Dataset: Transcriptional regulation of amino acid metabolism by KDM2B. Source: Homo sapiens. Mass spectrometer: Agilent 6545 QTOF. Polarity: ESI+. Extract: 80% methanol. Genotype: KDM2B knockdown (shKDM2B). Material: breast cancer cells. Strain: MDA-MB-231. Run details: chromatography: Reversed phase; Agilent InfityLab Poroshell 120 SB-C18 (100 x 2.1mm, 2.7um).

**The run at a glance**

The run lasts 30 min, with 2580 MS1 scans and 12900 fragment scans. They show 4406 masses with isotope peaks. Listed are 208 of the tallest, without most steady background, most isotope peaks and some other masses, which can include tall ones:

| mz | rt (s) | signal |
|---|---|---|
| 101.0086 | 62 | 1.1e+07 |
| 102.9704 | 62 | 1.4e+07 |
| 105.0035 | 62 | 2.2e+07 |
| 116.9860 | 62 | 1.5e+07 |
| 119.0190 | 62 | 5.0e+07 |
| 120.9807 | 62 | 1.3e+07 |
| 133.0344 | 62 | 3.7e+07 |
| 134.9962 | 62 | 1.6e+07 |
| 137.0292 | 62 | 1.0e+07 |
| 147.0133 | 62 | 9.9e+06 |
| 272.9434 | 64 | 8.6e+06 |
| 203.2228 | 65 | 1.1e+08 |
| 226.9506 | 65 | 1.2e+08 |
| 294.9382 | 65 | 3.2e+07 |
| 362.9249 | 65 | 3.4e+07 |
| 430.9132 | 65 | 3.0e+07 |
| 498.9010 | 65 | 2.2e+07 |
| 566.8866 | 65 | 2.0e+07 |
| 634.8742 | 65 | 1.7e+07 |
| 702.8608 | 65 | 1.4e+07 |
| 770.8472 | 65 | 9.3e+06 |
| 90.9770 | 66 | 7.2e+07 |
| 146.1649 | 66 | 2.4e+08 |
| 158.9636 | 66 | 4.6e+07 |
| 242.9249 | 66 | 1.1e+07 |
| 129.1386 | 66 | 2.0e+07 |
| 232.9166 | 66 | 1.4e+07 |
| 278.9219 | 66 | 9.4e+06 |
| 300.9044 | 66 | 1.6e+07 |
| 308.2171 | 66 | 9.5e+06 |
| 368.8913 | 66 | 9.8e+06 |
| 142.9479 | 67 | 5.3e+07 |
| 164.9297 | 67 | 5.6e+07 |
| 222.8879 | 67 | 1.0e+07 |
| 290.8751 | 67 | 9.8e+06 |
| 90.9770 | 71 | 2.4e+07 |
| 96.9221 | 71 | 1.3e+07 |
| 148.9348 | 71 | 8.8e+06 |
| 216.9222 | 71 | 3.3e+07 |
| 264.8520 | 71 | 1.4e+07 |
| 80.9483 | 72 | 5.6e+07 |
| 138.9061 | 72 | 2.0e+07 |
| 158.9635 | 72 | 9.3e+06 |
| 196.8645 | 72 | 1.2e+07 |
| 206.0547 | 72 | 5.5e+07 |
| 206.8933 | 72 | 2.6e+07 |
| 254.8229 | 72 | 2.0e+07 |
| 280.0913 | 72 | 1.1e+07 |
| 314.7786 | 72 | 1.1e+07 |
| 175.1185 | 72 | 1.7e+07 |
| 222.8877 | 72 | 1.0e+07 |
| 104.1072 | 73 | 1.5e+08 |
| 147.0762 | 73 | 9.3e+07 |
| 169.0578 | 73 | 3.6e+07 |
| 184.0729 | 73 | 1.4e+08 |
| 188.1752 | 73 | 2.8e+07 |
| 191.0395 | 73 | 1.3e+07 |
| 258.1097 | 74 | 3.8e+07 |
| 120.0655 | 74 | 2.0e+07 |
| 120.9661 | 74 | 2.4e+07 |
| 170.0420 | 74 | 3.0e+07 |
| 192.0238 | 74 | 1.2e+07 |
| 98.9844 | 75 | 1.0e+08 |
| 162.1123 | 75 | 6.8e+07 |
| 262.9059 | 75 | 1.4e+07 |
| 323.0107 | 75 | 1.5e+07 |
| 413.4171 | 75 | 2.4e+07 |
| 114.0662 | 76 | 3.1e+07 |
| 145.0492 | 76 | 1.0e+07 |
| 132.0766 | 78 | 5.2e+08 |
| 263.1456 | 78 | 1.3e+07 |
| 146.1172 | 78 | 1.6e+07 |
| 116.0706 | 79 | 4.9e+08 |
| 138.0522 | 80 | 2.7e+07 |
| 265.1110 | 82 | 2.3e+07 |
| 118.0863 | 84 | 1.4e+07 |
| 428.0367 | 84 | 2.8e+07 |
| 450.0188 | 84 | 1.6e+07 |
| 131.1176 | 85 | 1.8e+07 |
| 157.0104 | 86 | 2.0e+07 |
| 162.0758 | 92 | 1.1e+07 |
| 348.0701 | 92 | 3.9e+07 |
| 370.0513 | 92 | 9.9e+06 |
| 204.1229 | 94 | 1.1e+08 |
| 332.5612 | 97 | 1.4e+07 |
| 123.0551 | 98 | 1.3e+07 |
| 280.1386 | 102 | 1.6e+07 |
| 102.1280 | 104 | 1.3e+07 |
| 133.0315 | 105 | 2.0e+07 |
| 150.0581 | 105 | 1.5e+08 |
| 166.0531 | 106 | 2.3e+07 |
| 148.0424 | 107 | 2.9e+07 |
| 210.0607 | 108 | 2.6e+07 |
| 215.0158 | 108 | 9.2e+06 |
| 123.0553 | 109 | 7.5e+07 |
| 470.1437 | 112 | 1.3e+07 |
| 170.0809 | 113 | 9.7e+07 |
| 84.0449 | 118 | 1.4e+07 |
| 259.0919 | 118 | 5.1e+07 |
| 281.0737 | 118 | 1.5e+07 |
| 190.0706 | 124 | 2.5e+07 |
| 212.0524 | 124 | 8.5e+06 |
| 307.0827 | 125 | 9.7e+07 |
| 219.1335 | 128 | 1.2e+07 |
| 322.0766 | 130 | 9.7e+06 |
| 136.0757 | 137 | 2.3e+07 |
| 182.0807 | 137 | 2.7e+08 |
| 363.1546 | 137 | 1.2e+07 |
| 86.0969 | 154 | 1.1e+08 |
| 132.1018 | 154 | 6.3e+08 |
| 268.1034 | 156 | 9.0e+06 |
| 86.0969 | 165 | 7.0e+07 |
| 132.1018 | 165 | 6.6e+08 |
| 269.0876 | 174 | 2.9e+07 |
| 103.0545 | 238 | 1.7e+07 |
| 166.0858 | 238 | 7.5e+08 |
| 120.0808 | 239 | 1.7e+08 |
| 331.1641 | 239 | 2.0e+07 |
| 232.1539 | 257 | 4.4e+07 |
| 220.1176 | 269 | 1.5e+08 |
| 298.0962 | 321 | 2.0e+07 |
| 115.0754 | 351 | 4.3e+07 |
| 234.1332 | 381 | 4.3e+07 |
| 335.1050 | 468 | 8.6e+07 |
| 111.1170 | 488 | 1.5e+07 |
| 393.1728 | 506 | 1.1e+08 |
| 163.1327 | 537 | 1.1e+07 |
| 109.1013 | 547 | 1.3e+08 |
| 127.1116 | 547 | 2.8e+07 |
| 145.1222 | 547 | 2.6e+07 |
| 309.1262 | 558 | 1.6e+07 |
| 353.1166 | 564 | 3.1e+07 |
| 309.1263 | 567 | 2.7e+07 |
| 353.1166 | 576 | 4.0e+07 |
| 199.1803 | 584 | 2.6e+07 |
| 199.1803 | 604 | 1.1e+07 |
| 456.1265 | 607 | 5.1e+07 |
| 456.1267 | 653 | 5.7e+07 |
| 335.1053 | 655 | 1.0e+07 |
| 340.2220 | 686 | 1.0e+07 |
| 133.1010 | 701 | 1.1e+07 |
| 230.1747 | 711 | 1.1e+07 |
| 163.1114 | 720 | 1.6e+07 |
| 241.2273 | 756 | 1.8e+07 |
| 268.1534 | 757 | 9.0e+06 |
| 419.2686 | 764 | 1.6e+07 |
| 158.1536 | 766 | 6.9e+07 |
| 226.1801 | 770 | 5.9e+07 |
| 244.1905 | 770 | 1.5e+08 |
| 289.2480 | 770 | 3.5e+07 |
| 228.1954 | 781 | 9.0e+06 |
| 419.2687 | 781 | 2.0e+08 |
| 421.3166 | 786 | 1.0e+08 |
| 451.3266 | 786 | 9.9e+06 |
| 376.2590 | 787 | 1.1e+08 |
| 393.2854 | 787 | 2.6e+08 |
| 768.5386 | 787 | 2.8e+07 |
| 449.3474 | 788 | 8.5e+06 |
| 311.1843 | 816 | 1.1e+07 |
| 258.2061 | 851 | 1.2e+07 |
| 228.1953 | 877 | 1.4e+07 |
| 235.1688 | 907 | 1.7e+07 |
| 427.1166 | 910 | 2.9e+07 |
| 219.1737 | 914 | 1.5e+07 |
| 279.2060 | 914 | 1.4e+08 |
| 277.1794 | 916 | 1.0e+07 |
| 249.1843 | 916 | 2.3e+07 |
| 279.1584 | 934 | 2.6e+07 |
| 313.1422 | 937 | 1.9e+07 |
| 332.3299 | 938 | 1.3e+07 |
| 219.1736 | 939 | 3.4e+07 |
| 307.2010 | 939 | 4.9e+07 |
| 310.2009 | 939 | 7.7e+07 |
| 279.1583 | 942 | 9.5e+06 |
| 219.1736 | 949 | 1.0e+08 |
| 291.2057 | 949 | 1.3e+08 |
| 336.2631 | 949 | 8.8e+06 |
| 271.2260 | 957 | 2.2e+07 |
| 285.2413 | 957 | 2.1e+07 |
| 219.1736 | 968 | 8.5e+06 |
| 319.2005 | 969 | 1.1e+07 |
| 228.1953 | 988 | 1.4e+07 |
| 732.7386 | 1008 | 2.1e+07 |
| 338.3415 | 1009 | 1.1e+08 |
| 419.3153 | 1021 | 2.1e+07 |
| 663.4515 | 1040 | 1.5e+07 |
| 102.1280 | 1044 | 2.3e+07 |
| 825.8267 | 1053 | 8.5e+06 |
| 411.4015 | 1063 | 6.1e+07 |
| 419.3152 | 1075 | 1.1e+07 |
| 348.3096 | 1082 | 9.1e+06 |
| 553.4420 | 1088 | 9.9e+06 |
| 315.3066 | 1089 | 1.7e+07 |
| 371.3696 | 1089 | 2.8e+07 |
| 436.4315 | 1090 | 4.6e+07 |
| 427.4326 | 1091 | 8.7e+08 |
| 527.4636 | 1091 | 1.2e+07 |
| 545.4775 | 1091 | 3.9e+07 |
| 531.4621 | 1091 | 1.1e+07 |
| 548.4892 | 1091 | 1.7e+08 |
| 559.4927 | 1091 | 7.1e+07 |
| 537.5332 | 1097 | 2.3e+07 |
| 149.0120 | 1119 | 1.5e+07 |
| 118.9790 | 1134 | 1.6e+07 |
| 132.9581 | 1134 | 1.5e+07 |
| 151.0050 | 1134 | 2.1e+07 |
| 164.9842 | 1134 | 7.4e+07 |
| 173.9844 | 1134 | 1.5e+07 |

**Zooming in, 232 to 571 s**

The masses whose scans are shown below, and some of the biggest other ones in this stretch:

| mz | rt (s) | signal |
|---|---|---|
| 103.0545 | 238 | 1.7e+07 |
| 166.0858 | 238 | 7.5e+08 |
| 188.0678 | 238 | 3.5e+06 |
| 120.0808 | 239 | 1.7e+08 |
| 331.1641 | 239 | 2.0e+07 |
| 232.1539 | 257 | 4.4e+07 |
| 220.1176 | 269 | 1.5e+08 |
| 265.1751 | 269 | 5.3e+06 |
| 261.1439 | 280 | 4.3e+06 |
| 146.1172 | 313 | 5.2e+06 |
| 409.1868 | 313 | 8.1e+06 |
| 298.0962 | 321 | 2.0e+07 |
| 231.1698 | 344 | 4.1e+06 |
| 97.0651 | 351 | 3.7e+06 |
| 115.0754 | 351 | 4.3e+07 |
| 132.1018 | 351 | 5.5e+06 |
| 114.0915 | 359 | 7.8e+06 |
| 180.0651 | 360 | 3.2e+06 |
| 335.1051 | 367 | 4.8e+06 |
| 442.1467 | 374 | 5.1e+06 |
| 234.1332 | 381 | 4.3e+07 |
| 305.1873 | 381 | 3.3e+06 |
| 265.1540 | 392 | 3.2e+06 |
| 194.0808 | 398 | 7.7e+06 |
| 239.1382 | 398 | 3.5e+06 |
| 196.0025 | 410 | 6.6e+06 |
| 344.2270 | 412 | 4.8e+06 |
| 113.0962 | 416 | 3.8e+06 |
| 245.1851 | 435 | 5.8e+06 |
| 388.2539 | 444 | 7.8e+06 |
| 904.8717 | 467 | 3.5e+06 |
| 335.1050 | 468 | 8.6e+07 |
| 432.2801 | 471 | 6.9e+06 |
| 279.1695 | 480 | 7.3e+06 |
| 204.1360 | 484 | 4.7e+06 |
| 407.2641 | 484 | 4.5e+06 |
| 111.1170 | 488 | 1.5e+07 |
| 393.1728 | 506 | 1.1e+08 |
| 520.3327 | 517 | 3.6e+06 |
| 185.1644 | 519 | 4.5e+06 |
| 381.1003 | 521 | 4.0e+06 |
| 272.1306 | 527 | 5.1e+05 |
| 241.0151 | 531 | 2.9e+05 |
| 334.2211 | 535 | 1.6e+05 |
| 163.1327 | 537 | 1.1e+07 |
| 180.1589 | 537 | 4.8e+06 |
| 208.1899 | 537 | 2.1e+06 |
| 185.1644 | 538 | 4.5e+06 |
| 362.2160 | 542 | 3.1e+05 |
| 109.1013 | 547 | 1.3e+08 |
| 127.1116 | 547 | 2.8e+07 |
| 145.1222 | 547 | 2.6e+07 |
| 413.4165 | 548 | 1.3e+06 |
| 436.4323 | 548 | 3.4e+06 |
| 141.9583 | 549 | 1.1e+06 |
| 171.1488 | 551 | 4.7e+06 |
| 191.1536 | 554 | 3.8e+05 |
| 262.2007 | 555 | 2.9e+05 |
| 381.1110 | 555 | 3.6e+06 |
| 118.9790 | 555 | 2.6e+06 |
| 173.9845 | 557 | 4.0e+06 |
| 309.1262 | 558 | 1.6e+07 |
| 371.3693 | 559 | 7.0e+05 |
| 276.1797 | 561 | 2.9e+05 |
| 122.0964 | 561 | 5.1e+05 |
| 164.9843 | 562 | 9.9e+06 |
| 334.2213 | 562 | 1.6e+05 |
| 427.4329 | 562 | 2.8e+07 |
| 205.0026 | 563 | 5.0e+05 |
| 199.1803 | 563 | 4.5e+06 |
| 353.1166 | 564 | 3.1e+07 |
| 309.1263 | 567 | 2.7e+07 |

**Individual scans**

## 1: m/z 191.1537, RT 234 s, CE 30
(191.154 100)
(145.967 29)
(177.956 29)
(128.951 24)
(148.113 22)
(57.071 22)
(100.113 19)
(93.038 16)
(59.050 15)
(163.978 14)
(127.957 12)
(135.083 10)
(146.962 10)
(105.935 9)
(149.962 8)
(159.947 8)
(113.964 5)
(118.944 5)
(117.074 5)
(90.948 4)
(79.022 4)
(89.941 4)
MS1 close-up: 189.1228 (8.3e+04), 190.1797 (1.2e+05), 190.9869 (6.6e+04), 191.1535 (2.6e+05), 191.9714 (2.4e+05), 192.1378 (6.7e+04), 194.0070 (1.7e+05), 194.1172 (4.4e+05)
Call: Low-mass fragments fit 148.113 C10H14N+, 100.113 C6H14N+.

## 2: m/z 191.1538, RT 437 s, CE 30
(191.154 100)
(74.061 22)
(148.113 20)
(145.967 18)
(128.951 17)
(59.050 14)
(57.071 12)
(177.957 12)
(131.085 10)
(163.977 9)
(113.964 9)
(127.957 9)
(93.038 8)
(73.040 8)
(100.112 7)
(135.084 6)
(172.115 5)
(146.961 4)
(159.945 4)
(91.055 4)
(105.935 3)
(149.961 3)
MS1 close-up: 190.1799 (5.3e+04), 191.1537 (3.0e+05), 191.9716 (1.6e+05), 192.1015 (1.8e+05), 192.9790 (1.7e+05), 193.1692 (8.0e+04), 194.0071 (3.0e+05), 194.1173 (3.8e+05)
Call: Low-mass fragments fit 148.113 C10H14N+, 100.112 C6H14N+.

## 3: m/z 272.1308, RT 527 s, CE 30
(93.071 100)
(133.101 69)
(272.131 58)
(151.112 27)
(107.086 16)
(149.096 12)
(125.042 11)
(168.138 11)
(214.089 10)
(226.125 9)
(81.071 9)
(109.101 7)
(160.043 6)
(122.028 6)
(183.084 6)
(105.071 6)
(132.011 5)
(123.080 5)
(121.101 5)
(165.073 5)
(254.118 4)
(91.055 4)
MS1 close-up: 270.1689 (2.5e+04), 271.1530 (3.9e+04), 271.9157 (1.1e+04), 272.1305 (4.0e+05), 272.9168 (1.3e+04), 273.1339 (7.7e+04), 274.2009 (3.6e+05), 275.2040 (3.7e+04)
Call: Ion formula probably C13H22NO3S+. Estimated probability 0.78.
Peak formulas, by exact mass:
  272.131 C13H22NO3S+ (precursor)
  183.084 C10H15OS+ loss of C3H7NO2
  168.138 C10H18NO+ loss of C3H4O2S
  160.043 C6H10NO2S+ loss of C7H12O
  151.112 C10H15O+ loss of C3H7NO2S
  149.096 C10H13O+ loss of C3H9NO2S
  133.101 C10H13+ loss of C3H9NO3S
  132.011 C4H6NO2S+ loss of C9H16O
  125.042 C7H9S+ loss of C6H13NO3
  123.080 C8H11O+ loss of C5H11NO2S
  122.028 C3H8NO2S+ loss of C10H14O
  121.101 C9H13+ loss of C4H9NO3S
  109.101 C8H13+ loss of C5H9NO3S
  107.086 C8H11+ loss of C5H11NO3S
  105.071 C8H9+ loss of C5H13NO3S
  93.071 C7H9+ loss of C6H13NO3S
  91.055 C7H7+ loss of C6H15NO3S
  81.071 C6H9+ loss of C7H13NO3S

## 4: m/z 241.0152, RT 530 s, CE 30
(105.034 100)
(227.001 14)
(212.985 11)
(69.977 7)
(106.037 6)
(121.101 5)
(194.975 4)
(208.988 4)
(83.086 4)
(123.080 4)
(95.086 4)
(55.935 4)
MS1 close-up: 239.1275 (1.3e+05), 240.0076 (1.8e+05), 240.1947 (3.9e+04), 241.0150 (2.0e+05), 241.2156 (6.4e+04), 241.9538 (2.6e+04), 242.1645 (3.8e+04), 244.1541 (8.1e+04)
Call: Neutral losses: C2H4 to 212.985. Ranked ion formulas (unconfirmed): C10H9O5S+ 0.12.

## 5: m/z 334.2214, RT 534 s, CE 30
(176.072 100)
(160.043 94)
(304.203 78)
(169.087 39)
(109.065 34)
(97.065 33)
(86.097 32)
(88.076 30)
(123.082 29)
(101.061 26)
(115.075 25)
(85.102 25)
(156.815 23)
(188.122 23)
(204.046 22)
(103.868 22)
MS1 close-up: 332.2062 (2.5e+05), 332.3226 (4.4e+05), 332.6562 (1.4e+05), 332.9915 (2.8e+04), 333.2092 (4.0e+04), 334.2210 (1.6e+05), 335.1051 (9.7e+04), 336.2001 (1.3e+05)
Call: Ion formula probably C16H32NO6+. Another ion of the same compound would help confirm this. Estimated probability 0.71.
Peak formulas, by exact mass:
  176.072 C10H10NO2+
  169.087 C9H13O3+
  123.082 C8H11O+
  115.075 C6H11O2+
  109.065 C7H9O+
  97.065 C6H9O+
  88.076 C4H10NO+
  86.097 C5H12N+
  85.102 C6H13+

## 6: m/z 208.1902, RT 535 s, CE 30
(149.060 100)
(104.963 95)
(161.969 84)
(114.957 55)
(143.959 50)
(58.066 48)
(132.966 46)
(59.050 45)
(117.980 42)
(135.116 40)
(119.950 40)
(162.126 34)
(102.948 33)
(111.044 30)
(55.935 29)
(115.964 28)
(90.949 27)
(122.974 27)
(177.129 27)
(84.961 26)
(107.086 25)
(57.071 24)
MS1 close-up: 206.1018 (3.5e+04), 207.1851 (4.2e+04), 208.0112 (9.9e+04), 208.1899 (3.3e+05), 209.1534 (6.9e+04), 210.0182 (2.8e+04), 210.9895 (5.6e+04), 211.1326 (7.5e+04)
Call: Ion formula probably C10H26NO3+. Another ion of the same compound would help confirm this. Much of the strong signal is not assigned to this ion.

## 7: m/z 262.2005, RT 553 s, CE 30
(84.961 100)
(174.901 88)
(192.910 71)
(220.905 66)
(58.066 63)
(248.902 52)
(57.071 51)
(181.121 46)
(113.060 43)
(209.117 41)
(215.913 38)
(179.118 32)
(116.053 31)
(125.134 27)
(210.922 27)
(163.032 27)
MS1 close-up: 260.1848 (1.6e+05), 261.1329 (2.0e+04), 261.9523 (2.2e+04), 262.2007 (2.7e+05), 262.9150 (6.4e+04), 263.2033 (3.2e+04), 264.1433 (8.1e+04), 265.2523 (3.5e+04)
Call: Ion formula probably C13H28NO4+. This scan alone may not settle the call. Much of the strong signal is not assigned to this ion.

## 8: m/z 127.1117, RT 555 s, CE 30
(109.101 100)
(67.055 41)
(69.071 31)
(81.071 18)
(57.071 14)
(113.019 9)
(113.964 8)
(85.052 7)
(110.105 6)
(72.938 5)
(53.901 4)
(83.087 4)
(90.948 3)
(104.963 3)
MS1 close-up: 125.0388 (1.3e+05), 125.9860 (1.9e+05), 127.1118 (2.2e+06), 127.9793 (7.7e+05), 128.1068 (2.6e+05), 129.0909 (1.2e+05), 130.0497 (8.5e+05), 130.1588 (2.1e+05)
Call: Ion formula C8H15O+; adduct and structure open. This scan alone may not settle the call. Estimated probability 0.98.
Peak formulas, by exact mass:
  109.101 C8H13+ loss of H2O
  81.071 C6H9+ loss of C2H6O
  69.071 C5H9+ loss of C3H6O
  67.055 C5H7+ loss of C3H8O
  57.071 C4H9+ loss of C4H6O
Ranked candidates for C8H14O [M+H]+:
  sulcatone, CC(=O)CCC=C(C)C 0.29
  5-Octen-2-one, CCC=CCCC(C)=O 0.05
  5-Methyl-5-hepten-2-one, CC=C(C)CCC(C)=O 0.04
  other 0.62

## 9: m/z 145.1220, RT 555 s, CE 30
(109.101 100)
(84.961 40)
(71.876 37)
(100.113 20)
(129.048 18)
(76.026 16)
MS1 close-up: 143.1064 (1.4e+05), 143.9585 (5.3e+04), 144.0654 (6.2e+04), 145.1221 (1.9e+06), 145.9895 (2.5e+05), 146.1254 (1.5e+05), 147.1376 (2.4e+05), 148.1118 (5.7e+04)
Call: Ion C8H17O2+, likely [M+H]+ of C8H16O2; structure open. Much of the strong signal is not assigned to this ion.

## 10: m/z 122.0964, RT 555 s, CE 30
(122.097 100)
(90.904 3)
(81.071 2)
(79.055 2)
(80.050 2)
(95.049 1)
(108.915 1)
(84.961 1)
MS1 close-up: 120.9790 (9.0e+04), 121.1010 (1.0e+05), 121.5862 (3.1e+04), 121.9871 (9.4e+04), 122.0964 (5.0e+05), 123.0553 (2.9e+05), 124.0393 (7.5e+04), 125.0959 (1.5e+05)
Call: Ion formula C8H12N+; adduct and structure open.

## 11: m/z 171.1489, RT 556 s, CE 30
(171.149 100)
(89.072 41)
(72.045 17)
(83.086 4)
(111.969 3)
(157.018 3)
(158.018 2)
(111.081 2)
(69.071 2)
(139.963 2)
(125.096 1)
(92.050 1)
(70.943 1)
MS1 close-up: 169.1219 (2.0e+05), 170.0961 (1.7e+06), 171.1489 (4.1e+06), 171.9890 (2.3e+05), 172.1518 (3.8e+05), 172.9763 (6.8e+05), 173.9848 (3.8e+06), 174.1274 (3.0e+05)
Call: [M+H]+ of C9H18N2O; best candidate, uncertain: 3-Cyclohexyl-1,1-dimethylurea, CN(C)C(=O)NC1CCCCC1. Estimated probability 0.64.
Peak formulas, by exact mass:
  171.149 C9H19N2O+ (precursor)
  111.081 C7H11O+ loss of C2H8N2
  89.072 C3H9N2O+ loss of C6H10
  83.086 C6H11+ loss of C3H8N2O
  72.045 C3H6NO+ loss of C6H13N
  69.071 C5H9+ loss of C4H10N2O
Ranked candidates for C9H18N2O [M+H]+:
  3-Cyclohexyl-1,1-dimethylurea, CN(C)C(=O)NC1CCCCC1 0.64
  other 0.36

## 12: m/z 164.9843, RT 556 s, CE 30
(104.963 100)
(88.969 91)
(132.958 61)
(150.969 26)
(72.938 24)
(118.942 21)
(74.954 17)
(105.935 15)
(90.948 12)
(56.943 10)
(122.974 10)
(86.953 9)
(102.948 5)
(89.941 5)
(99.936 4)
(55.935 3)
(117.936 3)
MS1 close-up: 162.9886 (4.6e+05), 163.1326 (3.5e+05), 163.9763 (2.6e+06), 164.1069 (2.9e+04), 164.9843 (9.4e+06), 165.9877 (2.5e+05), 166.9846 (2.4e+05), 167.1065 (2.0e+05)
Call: Likely inorganic or metal-containing ion. Estimated probability 0.80.

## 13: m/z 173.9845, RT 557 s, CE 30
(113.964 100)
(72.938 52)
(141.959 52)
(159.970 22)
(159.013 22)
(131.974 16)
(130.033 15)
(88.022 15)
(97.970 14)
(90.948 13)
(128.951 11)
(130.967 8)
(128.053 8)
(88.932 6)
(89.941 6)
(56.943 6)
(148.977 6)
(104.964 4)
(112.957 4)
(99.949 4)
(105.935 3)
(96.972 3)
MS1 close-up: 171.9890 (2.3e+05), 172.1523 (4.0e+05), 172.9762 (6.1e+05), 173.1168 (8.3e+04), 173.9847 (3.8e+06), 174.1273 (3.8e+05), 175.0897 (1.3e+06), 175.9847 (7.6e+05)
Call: Likely inorganic or metal-containing ion. Estimated probability 0.80.

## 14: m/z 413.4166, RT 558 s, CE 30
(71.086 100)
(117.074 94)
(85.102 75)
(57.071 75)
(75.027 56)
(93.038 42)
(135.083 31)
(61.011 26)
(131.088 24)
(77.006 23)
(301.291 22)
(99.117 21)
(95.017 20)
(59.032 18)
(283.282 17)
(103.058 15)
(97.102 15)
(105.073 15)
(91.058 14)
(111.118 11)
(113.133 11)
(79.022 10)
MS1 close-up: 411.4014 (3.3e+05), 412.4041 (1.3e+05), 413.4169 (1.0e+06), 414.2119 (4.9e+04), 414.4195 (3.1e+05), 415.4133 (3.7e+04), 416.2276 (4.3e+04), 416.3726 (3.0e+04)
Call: Low-mass fragments fit 113.133 C8H17+, 111.118 C8H15+, 99.117 C7H15+, 97.102 C7H13+, 85.102 C6H13+, 71.086 C5H11+.

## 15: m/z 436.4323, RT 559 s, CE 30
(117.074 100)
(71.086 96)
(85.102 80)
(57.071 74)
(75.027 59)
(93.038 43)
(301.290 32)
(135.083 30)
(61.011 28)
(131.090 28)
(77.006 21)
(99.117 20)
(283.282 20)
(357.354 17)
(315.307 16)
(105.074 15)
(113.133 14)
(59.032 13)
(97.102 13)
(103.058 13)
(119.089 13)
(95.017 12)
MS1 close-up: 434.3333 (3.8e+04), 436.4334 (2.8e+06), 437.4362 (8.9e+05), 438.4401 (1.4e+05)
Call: Low-mass fragments fit 113.133 C8H17+, 99.117 C7H15+, 97.102 C7H13+, 85.102 C6H13+, 71.086 C5H11+.

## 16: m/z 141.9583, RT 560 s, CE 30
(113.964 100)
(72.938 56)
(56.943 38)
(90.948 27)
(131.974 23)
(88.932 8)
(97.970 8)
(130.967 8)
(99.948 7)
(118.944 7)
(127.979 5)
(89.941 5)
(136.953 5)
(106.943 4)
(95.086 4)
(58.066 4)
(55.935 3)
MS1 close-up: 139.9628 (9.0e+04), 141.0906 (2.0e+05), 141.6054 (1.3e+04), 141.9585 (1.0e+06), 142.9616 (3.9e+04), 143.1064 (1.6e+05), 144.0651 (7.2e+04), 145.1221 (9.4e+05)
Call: Likely inorganic or metal-containing ion. Estimated probability 0.80.

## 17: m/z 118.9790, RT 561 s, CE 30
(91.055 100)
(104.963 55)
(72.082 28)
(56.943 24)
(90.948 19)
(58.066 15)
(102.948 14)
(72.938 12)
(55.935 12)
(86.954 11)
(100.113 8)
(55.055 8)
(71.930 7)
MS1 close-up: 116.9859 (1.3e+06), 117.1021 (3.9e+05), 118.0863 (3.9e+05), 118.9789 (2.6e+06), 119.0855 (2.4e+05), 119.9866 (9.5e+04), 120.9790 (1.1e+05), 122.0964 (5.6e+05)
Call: Likely inorganic or metal-containing ion. This scan alone may not settle the call. Estimated probability 0.78.

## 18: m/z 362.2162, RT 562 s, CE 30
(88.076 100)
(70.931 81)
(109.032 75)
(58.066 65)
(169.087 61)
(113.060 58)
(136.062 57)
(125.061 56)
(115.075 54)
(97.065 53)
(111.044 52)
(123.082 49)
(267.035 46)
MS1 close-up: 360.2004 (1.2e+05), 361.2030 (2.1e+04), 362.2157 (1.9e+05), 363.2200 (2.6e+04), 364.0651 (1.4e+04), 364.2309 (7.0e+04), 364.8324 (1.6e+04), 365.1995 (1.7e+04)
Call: Ion formula probably C17H32NO7+. This scan alone may not settle the call. Estimated probability 0.72.
Peak formulas, by exact mass:
  169.087 C9H13O3+ loss of C8H19NO4
  125.061 C7H9O2+
  123.082 C8H11O+
  115.075 C6H11O2+
  113.060 C6H9O2+
  111.044 C6H7O2+
  97.065 C6H9O+

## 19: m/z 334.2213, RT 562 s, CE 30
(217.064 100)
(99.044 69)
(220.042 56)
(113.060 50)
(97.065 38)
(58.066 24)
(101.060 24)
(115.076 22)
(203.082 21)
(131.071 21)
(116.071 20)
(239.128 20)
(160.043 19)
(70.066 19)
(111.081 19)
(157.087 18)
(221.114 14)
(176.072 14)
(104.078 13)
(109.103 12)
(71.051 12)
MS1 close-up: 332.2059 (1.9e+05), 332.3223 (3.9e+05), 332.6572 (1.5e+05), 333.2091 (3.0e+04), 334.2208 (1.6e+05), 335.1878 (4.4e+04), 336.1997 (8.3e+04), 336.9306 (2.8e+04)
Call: Ion formula probably C16H32NO6+. This spectrum alone may not be enough to confirm it. Estimated probability 0.79.
Peak formulas, by exact mass:
  239.128 C13H19O4+
  176.072 C10H10NO2+
  157.087 C8H13O3+ loss of C8H19NO3
  131.071 C6H11O3+
  115.076 C6H11O2+
  113.060 C6H9O2+
  111.081 C7H11O+
  109.103 C8H13+
  101.060 C5H9O2+
  99.044 C5H7O2+
  97.065 C6H9O+

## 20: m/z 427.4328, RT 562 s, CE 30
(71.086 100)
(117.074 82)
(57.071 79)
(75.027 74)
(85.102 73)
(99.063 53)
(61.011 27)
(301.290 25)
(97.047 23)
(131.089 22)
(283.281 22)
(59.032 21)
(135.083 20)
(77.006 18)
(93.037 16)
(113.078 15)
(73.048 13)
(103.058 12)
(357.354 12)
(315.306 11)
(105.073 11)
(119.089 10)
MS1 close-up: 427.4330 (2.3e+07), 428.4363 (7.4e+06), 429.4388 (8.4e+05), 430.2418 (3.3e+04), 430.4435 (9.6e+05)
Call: Low-mass fragments fit 85.102 C6H13+, 71.086 C5H11+.

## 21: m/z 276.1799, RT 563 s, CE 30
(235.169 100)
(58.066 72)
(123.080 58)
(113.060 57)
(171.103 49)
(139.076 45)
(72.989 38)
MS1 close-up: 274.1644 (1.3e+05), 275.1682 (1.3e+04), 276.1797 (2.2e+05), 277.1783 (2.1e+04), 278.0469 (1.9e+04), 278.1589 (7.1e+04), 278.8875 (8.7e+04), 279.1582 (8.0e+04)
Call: Ion formula probably C13H26NO5+. Estimated probability 0.51.
Peak formulas, by exact mass:
  171.103 C9H15O3+ loss of C4H11NO2
  139.076 C8H11O2+
  123.080 C8H11O+
  113.060 C6H9O2+ loss of C7H17NO3
  58.066 C3H8N+
Ranked candidates for C13H25NO5 [M+H]+:
  CCOCCCNC(=O)C(O)C(C)(C)COC(C)=O 0.18
  other 0.82

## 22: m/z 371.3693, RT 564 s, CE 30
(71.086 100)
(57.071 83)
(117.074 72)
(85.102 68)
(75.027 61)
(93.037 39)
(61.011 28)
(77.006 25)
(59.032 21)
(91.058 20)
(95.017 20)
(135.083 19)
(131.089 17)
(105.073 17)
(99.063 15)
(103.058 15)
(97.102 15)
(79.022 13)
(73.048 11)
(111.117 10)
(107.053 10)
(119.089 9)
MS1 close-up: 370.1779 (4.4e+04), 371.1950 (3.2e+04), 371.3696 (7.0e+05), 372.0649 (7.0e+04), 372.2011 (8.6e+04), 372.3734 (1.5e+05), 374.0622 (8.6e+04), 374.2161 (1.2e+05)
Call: Low-mass fragments fit 111.117 C8H15+, 97.102 C7H13+, 85.102 C6H13+, 71.086 C5H11+.

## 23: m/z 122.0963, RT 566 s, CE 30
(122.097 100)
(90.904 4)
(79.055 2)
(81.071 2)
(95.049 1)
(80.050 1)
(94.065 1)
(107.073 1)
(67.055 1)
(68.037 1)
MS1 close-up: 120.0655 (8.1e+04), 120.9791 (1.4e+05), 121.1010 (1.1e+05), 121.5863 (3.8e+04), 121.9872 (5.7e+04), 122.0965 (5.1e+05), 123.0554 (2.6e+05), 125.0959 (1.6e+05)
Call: Ion formula C8H12N+; adduct and structure open. Estimated probability 0.95.
Peak formulas, by exact mass:
  122.097 C8H12N+ (precursor)
  107.073 C7H9N+•
  94.065 C6H8N+ loss of C2H4
  81.071 C6H9+ loss of C2H3N
  80.050 C5H6N+ loss of C3H6
  79.055 C6H7+ loss of C2H5N
  67.055 C5H7+ loss of C3H5N

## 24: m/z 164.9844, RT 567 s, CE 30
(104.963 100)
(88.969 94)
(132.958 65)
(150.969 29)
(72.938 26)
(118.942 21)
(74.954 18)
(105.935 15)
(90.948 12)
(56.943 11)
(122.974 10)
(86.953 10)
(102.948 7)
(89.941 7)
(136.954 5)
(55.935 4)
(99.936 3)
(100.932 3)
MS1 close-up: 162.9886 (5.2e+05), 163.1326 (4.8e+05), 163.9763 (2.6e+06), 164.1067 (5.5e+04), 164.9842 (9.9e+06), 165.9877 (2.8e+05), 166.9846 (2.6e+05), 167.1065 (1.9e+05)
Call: Likely inorganic or metal-containing ion. Estimated probability 0.80.

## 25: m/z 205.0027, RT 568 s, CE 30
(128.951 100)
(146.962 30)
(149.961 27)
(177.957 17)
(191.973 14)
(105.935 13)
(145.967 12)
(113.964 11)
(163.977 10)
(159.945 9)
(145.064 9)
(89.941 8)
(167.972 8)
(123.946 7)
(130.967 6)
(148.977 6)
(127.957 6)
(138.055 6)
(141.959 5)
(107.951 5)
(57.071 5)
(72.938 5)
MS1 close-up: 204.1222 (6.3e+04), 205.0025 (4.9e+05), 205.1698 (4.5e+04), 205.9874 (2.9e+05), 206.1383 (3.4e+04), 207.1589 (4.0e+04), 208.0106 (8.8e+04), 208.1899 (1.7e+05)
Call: Likely inorganic or metal-containing ion. Estimated probability 0.80.

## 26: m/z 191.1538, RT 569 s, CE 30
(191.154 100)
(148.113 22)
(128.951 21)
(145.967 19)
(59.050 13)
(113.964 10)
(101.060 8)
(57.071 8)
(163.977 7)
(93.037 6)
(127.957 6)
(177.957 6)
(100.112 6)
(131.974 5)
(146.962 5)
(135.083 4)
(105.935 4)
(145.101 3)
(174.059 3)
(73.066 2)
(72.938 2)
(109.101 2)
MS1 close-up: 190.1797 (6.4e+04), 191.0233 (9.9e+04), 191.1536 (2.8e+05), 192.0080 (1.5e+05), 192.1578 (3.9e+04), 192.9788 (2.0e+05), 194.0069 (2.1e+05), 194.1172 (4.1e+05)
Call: Low-mass fragments fit 148.113 C10H14N+, 145.101 C11H13+, 109.101 C8H13+, 100.112 C6H14N+.

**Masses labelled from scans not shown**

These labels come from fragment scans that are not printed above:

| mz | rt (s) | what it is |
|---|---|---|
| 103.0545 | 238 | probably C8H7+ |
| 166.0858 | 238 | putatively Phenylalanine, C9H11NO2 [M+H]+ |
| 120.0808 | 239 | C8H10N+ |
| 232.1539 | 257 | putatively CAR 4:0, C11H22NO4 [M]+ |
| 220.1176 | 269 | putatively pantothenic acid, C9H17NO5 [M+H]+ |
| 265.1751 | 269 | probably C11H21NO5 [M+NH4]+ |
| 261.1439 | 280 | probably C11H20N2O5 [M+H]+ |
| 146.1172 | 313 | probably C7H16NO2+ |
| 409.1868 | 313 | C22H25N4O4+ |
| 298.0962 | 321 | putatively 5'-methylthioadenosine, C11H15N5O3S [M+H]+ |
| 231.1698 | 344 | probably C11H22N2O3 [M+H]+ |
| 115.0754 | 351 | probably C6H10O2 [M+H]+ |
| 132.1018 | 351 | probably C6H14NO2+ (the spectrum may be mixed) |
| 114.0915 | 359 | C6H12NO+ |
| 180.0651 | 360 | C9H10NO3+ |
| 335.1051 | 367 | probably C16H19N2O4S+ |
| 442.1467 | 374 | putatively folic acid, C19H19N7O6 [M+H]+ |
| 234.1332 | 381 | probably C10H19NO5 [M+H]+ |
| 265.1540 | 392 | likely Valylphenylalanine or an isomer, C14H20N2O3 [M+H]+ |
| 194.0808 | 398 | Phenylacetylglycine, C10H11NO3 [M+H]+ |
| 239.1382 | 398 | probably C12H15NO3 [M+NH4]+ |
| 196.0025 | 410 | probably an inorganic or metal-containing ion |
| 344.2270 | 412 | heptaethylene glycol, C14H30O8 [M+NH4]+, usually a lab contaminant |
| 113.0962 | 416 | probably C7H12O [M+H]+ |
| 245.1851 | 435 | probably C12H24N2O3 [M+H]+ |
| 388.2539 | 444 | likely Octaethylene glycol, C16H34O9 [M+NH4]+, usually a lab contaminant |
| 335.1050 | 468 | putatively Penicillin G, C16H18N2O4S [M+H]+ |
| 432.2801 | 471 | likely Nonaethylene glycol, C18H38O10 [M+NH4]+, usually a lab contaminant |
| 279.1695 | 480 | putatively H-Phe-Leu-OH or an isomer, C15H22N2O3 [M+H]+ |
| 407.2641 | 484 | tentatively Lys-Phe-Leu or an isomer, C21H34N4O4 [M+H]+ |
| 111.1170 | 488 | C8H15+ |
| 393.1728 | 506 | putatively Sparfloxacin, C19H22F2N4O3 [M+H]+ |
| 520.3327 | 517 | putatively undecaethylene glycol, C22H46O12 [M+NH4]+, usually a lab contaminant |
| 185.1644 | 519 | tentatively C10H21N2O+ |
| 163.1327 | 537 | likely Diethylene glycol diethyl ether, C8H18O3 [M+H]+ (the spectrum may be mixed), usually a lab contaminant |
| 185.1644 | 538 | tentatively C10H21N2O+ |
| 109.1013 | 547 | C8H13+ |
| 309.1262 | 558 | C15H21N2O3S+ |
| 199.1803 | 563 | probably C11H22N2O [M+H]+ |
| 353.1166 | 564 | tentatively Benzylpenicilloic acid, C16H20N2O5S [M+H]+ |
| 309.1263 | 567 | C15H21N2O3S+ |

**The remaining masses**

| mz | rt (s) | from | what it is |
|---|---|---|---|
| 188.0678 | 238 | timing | probably [M+Na]+ of the molecule that gives 166.0858 (putatively Phenylalanine) |
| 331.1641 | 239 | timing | probably [2M+H]+ of the molecule that gives 166.0858 (putatively Phenylalanine) |
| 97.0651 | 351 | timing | probably [M+H-H2O]+ of the molecule that gives 115.0754 (C6H10O2) |
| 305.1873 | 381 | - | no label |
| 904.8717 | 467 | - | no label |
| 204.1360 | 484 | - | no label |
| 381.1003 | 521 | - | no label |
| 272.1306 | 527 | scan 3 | tentatively C13H22NO3S+ |
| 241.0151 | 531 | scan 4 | no label |
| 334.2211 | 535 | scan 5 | tentatively C16H32NO6+ |
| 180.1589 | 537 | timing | probably [M+NH4]+ of the molecule that gives 163.1327 (likely Diethylene glycol diethyl ether), usually a lab contaminant |
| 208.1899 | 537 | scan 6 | tentatively C10H26NO3+ (the spectrum may be mixed) |
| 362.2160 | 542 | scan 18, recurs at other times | tentatively C17H32NO7+ (perhaps background, or a peak's tail) |
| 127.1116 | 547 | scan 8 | probably C8H15O+ |
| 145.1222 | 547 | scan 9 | probably C8H16O2 [M+H]+ (the spectrum may be mixed) |
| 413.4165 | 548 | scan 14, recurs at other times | no label (perhaps background, or a peak's tail) |
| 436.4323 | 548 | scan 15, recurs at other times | no label (perhaps background, or a peak's tail) |
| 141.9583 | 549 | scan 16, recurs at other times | probably an inorganic or metal-containing ion (perhaps background, or a peak's tail) |
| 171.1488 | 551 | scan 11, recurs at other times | tentatively 3-Cyclohexyl-1,1-dimethylurea, C9H18N2O [M+H]+ (perhaps background, or a peak's tail) |
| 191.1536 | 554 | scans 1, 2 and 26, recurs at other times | no label (perhaps background, or a peak's tail) |
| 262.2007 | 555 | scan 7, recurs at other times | tentatively C13H28NO4+ (the spectrum may be mixed) (perhaps background, or a peak's tail) |
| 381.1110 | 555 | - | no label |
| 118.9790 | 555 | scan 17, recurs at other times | probably an inorganic or metal-containing ion (perhaps background, or a peak's tail) |
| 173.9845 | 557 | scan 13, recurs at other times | probably an inorganic or metal-containing ion (perhaps background, or a peak's tail) |
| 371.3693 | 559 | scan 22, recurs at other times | no label (perhaps background, or a peak's tail) |
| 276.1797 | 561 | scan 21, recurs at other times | tentatively C13H26NO5+ (perhaps background, or a peak's tail) |
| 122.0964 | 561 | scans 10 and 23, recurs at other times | probably C8H12N+ (perhaps background, or a peak's tail) |
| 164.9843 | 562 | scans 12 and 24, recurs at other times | probably an inorganic or metal-containing ion (perhaps background, or a peak's tail) |
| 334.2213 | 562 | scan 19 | tentatively C16H32NO6+ |
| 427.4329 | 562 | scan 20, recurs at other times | no label (perhaps background, or a peak's tail) |
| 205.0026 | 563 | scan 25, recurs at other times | probably an inorganic or metal-containing ion (perhaps background, or a peak's tail) |

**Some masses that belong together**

- At 238 s, 3 masses probably come from one molecule, putatively Phenylalanine (C9H11NO2): 166.0858 [M+H]+, 188.0678 [M+Na]+ and 331.1641 [2M+H]+.
- At 351 s, 2 masses probably come from one molecule, C6H10O2: 115.0754 [M+H]+ and 97.0651 [M+H-H2O]+.
- At 537 s, 2 masses probably come from one molecule, likely Diethylene glycol diethyl ether (C8H18O3), usually a lab contaminant: 163.1327 [M+H]+ and 180.1589 [M+NH4]+.